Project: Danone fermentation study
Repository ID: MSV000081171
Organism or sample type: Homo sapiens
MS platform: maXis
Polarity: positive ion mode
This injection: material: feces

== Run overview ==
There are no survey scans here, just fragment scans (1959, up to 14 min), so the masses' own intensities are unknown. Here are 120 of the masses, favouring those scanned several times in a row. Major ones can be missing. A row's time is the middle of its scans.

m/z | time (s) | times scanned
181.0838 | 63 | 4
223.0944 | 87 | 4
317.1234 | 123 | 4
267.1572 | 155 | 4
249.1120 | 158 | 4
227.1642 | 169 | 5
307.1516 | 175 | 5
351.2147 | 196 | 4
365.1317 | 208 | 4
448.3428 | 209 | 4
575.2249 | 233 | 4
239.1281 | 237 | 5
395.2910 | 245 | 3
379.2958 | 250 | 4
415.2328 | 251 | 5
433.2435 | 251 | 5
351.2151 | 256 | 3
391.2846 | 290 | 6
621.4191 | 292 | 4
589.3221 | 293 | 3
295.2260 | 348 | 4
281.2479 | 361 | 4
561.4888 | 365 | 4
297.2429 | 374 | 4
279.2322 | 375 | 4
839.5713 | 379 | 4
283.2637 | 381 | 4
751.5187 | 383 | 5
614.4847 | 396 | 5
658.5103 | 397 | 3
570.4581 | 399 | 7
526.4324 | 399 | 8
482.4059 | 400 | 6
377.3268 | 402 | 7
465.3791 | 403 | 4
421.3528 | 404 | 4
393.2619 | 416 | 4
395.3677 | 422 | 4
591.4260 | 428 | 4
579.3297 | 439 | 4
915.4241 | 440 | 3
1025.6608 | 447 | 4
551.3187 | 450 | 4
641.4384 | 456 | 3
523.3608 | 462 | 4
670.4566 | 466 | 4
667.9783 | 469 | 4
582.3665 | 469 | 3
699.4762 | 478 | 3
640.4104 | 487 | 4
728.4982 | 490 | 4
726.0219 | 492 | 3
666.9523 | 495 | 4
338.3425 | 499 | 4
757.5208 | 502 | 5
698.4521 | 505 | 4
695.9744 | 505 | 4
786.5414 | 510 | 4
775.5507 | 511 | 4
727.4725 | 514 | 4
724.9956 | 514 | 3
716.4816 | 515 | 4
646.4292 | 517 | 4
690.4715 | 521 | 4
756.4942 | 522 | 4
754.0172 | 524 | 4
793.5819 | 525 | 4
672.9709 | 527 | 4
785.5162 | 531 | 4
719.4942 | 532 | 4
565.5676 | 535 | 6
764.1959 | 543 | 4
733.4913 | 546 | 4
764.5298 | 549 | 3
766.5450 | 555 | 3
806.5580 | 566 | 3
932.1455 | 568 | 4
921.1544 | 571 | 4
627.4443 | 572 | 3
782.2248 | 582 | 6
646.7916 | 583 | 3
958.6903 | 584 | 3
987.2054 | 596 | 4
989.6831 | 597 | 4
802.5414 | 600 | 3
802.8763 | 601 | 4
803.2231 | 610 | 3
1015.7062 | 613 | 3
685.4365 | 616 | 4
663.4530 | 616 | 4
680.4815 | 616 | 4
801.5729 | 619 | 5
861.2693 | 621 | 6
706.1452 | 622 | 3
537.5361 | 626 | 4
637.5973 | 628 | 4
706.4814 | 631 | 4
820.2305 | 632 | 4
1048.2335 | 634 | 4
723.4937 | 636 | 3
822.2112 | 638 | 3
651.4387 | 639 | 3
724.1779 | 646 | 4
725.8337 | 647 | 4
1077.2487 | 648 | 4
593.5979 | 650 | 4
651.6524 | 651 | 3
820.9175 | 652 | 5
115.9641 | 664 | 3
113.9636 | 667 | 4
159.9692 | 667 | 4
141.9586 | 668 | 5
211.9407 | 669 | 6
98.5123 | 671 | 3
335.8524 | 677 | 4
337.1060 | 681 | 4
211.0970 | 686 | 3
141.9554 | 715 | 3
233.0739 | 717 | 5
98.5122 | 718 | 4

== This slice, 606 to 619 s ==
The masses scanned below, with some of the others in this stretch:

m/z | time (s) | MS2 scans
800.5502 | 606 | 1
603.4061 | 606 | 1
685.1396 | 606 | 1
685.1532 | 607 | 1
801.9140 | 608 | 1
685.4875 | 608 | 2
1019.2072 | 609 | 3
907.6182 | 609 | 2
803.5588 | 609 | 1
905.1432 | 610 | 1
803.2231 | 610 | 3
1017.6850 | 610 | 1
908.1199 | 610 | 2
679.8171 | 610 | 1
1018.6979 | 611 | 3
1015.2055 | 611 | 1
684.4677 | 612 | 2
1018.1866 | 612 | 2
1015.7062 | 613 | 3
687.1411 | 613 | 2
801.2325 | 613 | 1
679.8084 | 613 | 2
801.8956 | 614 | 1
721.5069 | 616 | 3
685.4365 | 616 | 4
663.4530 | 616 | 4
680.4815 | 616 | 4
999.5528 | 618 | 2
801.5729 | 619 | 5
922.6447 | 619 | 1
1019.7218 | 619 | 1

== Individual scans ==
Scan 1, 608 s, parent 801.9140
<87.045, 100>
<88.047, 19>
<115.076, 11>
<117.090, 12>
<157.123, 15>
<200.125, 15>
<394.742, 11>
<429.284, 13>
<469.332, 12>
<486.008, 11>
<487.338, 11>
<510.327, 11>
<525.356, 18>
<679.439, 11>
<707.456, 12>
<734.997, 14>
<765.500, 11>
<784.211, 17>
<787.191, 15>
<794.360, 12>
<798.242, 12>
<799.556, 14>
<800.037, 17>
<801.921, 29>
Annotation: Fragments with one fitting formula: 157.123 C9H17O2+, 115.076 C6H11O2+, 87.045 C4H7O2+.

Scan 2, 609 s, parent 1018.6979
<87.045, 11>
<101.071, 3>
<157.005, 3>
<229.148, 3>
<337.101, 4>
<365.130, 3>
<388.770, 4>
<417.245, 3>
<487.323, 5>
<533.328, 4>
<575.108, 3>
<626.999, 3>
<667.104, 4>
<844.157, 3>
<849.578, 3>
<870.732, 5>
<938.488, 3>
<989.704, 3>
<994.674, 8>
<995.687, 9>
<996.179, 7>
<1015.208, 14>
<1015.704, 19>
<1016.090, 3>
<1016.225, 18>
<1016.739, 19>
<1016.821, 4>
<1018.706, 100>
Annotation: Fragments with one fitting formula: 101.071 C4H9N2O+, 87.045 C4H7O2+.

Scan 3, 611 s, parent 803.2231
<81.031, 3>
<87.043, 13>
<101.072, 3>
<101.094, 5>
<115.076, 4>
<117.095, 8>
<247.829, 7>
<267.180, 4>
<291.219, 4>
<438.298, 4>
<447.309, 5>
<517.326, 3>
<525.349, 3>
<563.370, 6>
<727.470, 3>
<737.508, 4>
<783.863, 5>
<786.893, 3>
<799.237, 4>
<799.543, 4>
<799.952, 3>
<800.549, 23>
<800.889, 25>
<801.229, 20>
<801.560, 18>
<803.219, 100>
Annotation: Fragments with one fitting formula: 115.076 C6H11O2+, 87.043 C4H7O2+.

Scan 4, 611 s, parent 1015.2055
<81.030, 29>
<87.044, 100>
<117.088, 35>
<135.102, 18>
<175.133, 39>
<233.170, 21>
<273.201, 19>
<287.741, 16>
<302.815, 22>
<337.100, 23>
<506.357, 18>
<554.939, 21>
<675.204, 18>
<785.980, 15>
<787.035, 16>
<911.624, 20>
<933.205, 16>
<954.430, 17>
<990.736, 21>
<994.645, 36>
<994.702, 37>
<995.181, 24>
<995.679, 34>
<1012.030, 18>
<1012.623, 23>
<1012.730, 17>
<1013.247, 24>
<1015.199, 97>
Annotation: Fragments with one fitting formula: 135.102 C6H15O3+, 87.044 C4H7O2+.

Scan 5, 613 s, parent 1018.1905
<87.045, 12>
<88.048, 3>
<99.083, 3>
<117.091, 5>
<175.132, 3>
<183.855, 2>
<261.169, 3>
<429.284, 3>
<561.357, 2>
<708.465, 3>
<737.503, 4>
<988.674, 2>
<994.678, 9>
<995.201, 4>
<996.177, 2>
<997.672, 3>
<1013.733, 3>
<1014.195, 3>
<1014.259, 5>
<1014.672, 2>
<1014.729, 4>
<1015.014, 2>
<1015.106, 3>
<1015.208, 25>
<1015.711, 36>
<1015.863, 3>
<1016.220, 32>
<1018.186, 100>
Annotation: Fragments with one fitting formula: 117.091 C6H13O2+, 87.045 C4H7O2+.

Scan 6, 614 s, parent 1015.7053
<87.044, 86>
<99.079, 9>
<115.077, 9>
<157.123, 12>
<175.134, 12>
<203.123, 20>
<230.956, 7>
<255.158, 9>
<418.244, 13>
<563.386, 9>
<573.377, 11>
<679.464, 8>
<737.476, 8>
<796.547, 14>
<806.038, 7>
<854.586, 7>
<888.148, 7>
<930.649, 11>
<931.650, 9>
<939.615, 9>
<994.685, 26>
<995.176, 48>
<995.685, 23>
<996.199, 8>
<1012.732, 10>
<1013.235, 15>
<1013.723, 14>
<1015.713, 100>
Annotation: Fragments with one fitting formula: 157.123 C9H17O2+, 87.044 C4H7O2+.

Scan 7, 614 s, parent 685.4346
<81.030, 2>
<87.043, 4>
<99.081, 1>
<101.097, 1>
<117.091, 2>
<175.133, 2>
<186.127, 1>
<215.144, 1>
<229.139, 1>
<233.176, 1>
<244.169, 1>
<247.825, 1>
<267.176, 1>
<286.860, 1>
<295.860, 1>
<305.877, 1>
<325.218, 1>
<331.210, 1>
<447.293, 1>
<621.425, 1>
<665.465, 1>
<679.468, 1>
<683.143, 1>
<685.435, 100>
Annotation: Tentative composition C42H63NaO4P+. Another ion of the same compound would help confirm this.

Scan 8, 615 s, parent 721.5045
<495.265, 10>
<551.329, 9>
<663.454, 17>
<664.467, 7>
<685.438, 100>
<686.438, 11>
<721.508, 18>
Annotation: Tentative composition C44H70N2O4P+. Another ion of the same compound would help confirm this. Much of the strong signal is not assigned to this ion.

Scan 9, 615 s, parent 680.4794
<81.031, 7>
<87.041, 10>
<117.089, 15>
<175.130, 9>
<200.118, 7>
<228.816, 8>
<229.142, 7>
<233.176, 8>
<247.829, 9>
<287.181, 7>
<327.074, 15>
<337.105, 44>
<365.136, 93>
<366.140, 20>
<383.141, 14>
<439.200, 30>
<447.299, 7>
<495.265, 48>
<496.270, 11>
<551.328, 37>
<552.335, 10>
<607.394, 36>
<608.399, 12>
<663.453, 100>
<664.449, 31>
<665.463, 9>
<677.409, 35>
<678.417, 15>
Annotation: Tentative composition C42H67NO4P+.

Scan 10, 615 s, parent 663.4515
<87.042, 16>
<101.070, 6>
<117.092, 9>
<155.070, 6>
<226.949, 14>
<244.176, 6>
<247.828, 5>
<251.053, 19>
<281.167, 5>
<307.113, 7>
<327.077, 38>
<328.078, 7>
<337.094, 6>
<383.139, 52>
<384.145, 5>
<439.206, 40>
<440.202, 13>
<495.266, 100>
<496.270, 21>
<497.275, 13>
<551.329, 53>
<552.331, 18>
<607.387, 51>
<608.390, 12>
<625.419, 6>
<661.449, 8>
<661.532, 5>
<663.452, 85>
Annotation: [M+H]+ of C42H63O4P; probably Tris(2,4-di-tert-butylphenyl)phosphate, CC(C)(C)c1ccc(OP(=O)(Oc2ccc(C(C)(C)C)cc2C(C)(C)C)Oc2ccc(C(C)(C)C)cc2C(C)(C)C)c(C(C)(C)C)c1 or a near isomer.
Peak assignments: 307.113 C23H15O+ | 327.077 C18H16O4P+ | 383.139 C22H24O4P+ | 495.266 C30H40O4P+ | 551.329 C34H48O4P+ | 663.452 C42H64O4P+ (precursor)
Candidates for C42H63O4P [M+H]+, with the chance of each: Tris(2,4-di-tert-butylphenyl)phosphate, CC(C)(C)c1ccc(OP(=O)(Oc2ccc(C(C)(C)C)cc2C(C)(C)C)Oc2ccc(C(C)(C)C)cc2C(C)(C)C)c(C(C)(C)C)c1, p=0.28 | something else, p=0.72

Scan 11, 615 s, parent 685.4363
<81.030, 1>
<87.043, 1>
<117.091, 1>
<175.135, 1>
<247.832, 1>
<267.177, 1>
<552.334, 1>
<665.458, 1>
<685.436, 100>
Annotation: Comes out with scan 10, and together they fit one molecule, C42H63O4P, as [M+H]+ there and [M+Na]+ here. So this ion is probably C42H63NaO4P+.

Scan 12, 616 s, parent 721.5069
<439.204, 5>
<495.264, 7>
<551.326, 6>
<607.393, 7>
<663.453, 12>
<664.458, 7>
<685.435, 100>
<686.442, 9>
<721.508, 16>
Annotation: Tentative composition C44H70N2O4P+. Another ion of the same compound would help confirm this. Much of the strong signal is not assigned to this ion.

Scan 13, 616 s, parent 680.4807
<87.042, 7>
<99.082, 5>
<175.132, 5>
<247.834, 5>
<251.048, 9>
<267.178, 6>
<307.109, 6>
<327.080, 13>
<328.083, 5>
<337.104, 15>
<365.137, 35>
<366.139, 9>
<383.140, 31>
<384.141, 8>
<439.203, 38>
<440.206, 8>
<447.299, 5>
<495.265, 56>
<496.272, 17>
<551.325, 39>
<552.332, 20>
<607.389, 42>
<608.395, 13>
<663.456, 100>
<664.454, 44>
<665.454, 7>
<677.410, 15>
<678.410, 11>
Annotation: Appears at about the same time as scan 10, and the two masses fit one molecule, C42H63O4P, as [M+H]+ there and [M+NH4]+ here. Likely Tris(2,4-di-tert-butylphenyl)phosphate, CC(C)(C)c1ccc(OP(=O)(Oc2ccc(C(C)(C)C)cc2C(C)(C)C)Oc2ccc(C(C)(C)C)cc2C(C)(C)C)c(C(C)(C)C)c1 (C42H63O4P, [M+NH4]+). Likely class: Organic phosphoric acids and derivatives.
Peak assignments: 307.109 C16H20O4P+ | 383.140 C22H24O4P+ | 439.203 C26H32O4P+ | 495.265 C30H40O4P+ | 496.272 C30H41O4P+• | 607.389 C38H56O4P+ (loss of C4H11N) | 663.456 C42H64O4P+ (loss of NH3)
Candidates for C42H63O4P [M+NH4]+, with the chance of each: Tris(2,4-di-tert-butylphenyl)phosphate, CC(C)(C)c1ccc(OP(=O)(Oc2ccc(C(C)(C)C)cc2C(C)(C)C)Oc2ccc(C(C)(C)C)cc2C(C)(C)C)c(C(C)(C)C)c1, p=0.81 | something else, p=0.19

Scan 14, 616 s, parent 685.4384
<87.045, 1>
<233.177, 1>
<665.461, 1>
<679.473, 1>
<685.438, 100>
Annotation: Elutes with scan 10, and the two masses fit one molecule, C42H63O4P, as [M+H]+ there and [M+Na]+ here. So this ion is probably C42H63NaO4P+.

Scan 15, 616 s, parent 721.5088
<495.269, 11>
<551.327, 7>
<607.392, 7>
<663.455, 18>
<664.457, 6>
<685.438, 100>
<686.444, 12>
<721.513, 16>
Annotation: Tentative composition C44H70N2O4P+. Another ion of the same compound would help confirm this. Much of the strong signal is not assigned to this ion.

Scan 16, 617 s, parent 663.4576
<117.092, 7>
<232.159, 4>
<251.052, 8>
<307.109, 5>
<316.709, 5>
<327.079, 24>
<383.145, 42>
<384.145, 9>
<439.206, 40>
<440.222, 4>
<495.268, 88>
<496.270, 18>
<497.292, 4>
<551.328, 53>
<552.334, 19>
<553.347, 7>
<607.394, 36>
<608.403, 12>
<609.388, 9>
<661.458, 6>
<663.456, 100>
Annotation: Likely Tris(2,4-di-tert-butylphenyl)phosphate, CC(C)(C)c1ccc(OP(=O)(Oc2ccc(C(C)(C)C)cc2C(C)(C)C)Oc2ccc(C(C)(C)C)cc2C(C)(C)C)c(C(C)(C)C)c1 (C42H63O4P, [M+H]+). Likely class: Organic phosphoric acids and derivatives.
Peak assignments: 307.109 C16H20O4P+ | 495.268 C30H40O4P+ | 551.328 C34H48O4P+ | 607.394 C38H56O4P+ (loss of C4H8) | 663.456 C42H64O4P+ (precursor)
Candidates for C42H63O4P [M+H]+, with the chance of each: Tris(2,4-di-tert-butylphenyl)phosphate, CC(C)(C)c1ccc(OP(=O)(Oc2ccc(C(C)(C)C)cc2C(C)(C)C)Oc2ccc(C(C)(C)C)cc2C(C)(C)C)c(C(C)(C)C)c1, p=0.80 | something else, p=0.20

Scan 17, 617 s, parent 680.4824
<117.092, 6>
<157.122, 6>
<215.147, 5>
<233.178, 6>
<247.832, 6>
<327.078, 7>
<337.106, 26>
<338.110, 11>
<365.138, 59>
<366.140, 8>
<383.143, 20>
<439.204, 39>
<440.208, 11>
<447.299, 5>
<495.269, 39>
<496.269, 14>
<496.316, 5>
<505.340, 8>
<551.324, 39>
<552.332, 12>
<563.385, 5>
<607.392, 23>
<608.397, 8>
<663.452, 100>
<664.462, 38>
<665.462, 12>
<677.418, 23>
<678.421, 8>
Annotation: Comes out with scan 10, and together they fit one molecule, C42H63O4P, as [M+H]+ there and [M+NH4]+ here. Likely Tris(2,4-di-tert-butylphenyl)phosphate, CC(C)(C)c1ccc(OP(=O)(Oc2ccc(C(C)(C)C)cc2C(C)(C)C)Oc2ccc(C(C)(C)C)cc2C(C)(C)C)c(C(C)(C)C)c1 (C42H63O4P, [M+NH4]+).

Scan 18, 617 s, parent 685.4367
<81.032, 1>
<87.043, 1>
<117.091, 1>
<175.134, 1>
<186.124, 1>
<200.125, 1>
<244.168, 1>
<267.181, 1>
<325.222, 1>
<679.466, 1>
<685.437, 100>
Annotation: Elutes with scan 10, and the two masses fit one molecule, C42H63O4P, as [M+H]+ there and [M+Na]+ here. So this ion is probably C42H63NaO4P+.

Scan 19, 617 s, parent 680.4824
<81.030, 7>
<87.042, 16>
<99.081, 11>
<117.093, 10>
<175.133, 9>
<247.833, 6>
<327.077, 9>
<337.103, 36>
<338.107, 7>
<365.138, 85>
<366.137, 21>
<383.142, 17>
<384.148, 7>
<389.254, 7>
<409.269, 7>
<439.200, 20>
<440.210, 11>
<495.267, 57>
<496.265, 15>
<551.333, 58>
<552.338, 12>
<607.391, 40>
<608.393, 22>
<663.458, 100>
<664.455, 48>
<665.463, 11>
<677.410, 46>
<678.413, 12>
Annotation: Elutes with scan 10, and together they fit one molecule, C42H63O4P, as [M+H]+ there and [M+NH4]+ here. That would make the ion C42H67NO4P+.

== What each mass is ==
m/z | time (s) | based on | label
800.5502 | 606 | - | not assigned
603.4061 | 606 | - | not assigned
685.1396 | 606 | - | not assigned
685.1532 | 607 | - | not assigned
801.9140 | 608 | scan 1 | not assigned
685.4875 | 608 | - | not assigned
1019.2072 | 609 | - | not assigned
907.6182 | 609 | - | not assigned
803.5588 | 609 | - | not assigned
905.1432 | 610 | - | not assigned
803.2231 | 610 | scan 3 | not assigned
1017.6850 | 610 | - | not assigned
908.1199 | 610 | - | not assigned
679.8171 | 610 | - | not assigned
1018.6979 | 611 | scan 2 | not assigned
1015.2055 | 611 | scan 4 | not assigned
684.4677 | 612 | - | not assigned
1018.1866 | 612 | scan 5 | not assigned
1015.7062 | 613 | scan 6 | not assigned
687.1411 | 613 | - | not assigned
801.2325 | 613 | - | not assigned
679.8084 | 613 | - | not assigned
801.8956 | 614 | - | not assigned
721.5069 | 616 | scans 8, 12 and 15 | tentatively C44H70N2O4P+ (the spectrum may be mixed)
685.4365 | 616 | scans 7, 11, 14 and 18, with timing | probably [M+Na]+ of the molecule that gives 663.4530 (likely Tris(2,4-di-tert-butylphenyl)phosphate or an isomer), usually a lab contaminant
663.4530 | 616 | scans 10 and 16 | likely Tris(2,4-di-tert-butylphenyl)phosphate or an isomer, C42H63O4P [M+H]+, usually a lab contaminant
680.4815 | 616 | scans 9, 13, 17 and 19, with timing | probably [M+NH4]+ of the molecule that gives 663.4530 (likely Tris(2,4-di-tert-butylphenyl)phosphate or an isomer), usually a lab contaminant
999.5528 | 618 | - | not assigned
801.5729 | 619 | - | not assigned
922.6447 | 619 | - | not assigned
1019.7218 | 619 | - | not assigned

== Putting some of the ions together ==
- At 616 s, 3 masses probably come from one molecule, likely Tris(2,4-di-tert-butylphenyl)phosphate or an isomer (C42H63O4P), usually a lab contaminant: 663.4530 [M+H]+, 685.4365 [M+Na]+ and 680.4815 [M+NH4]+.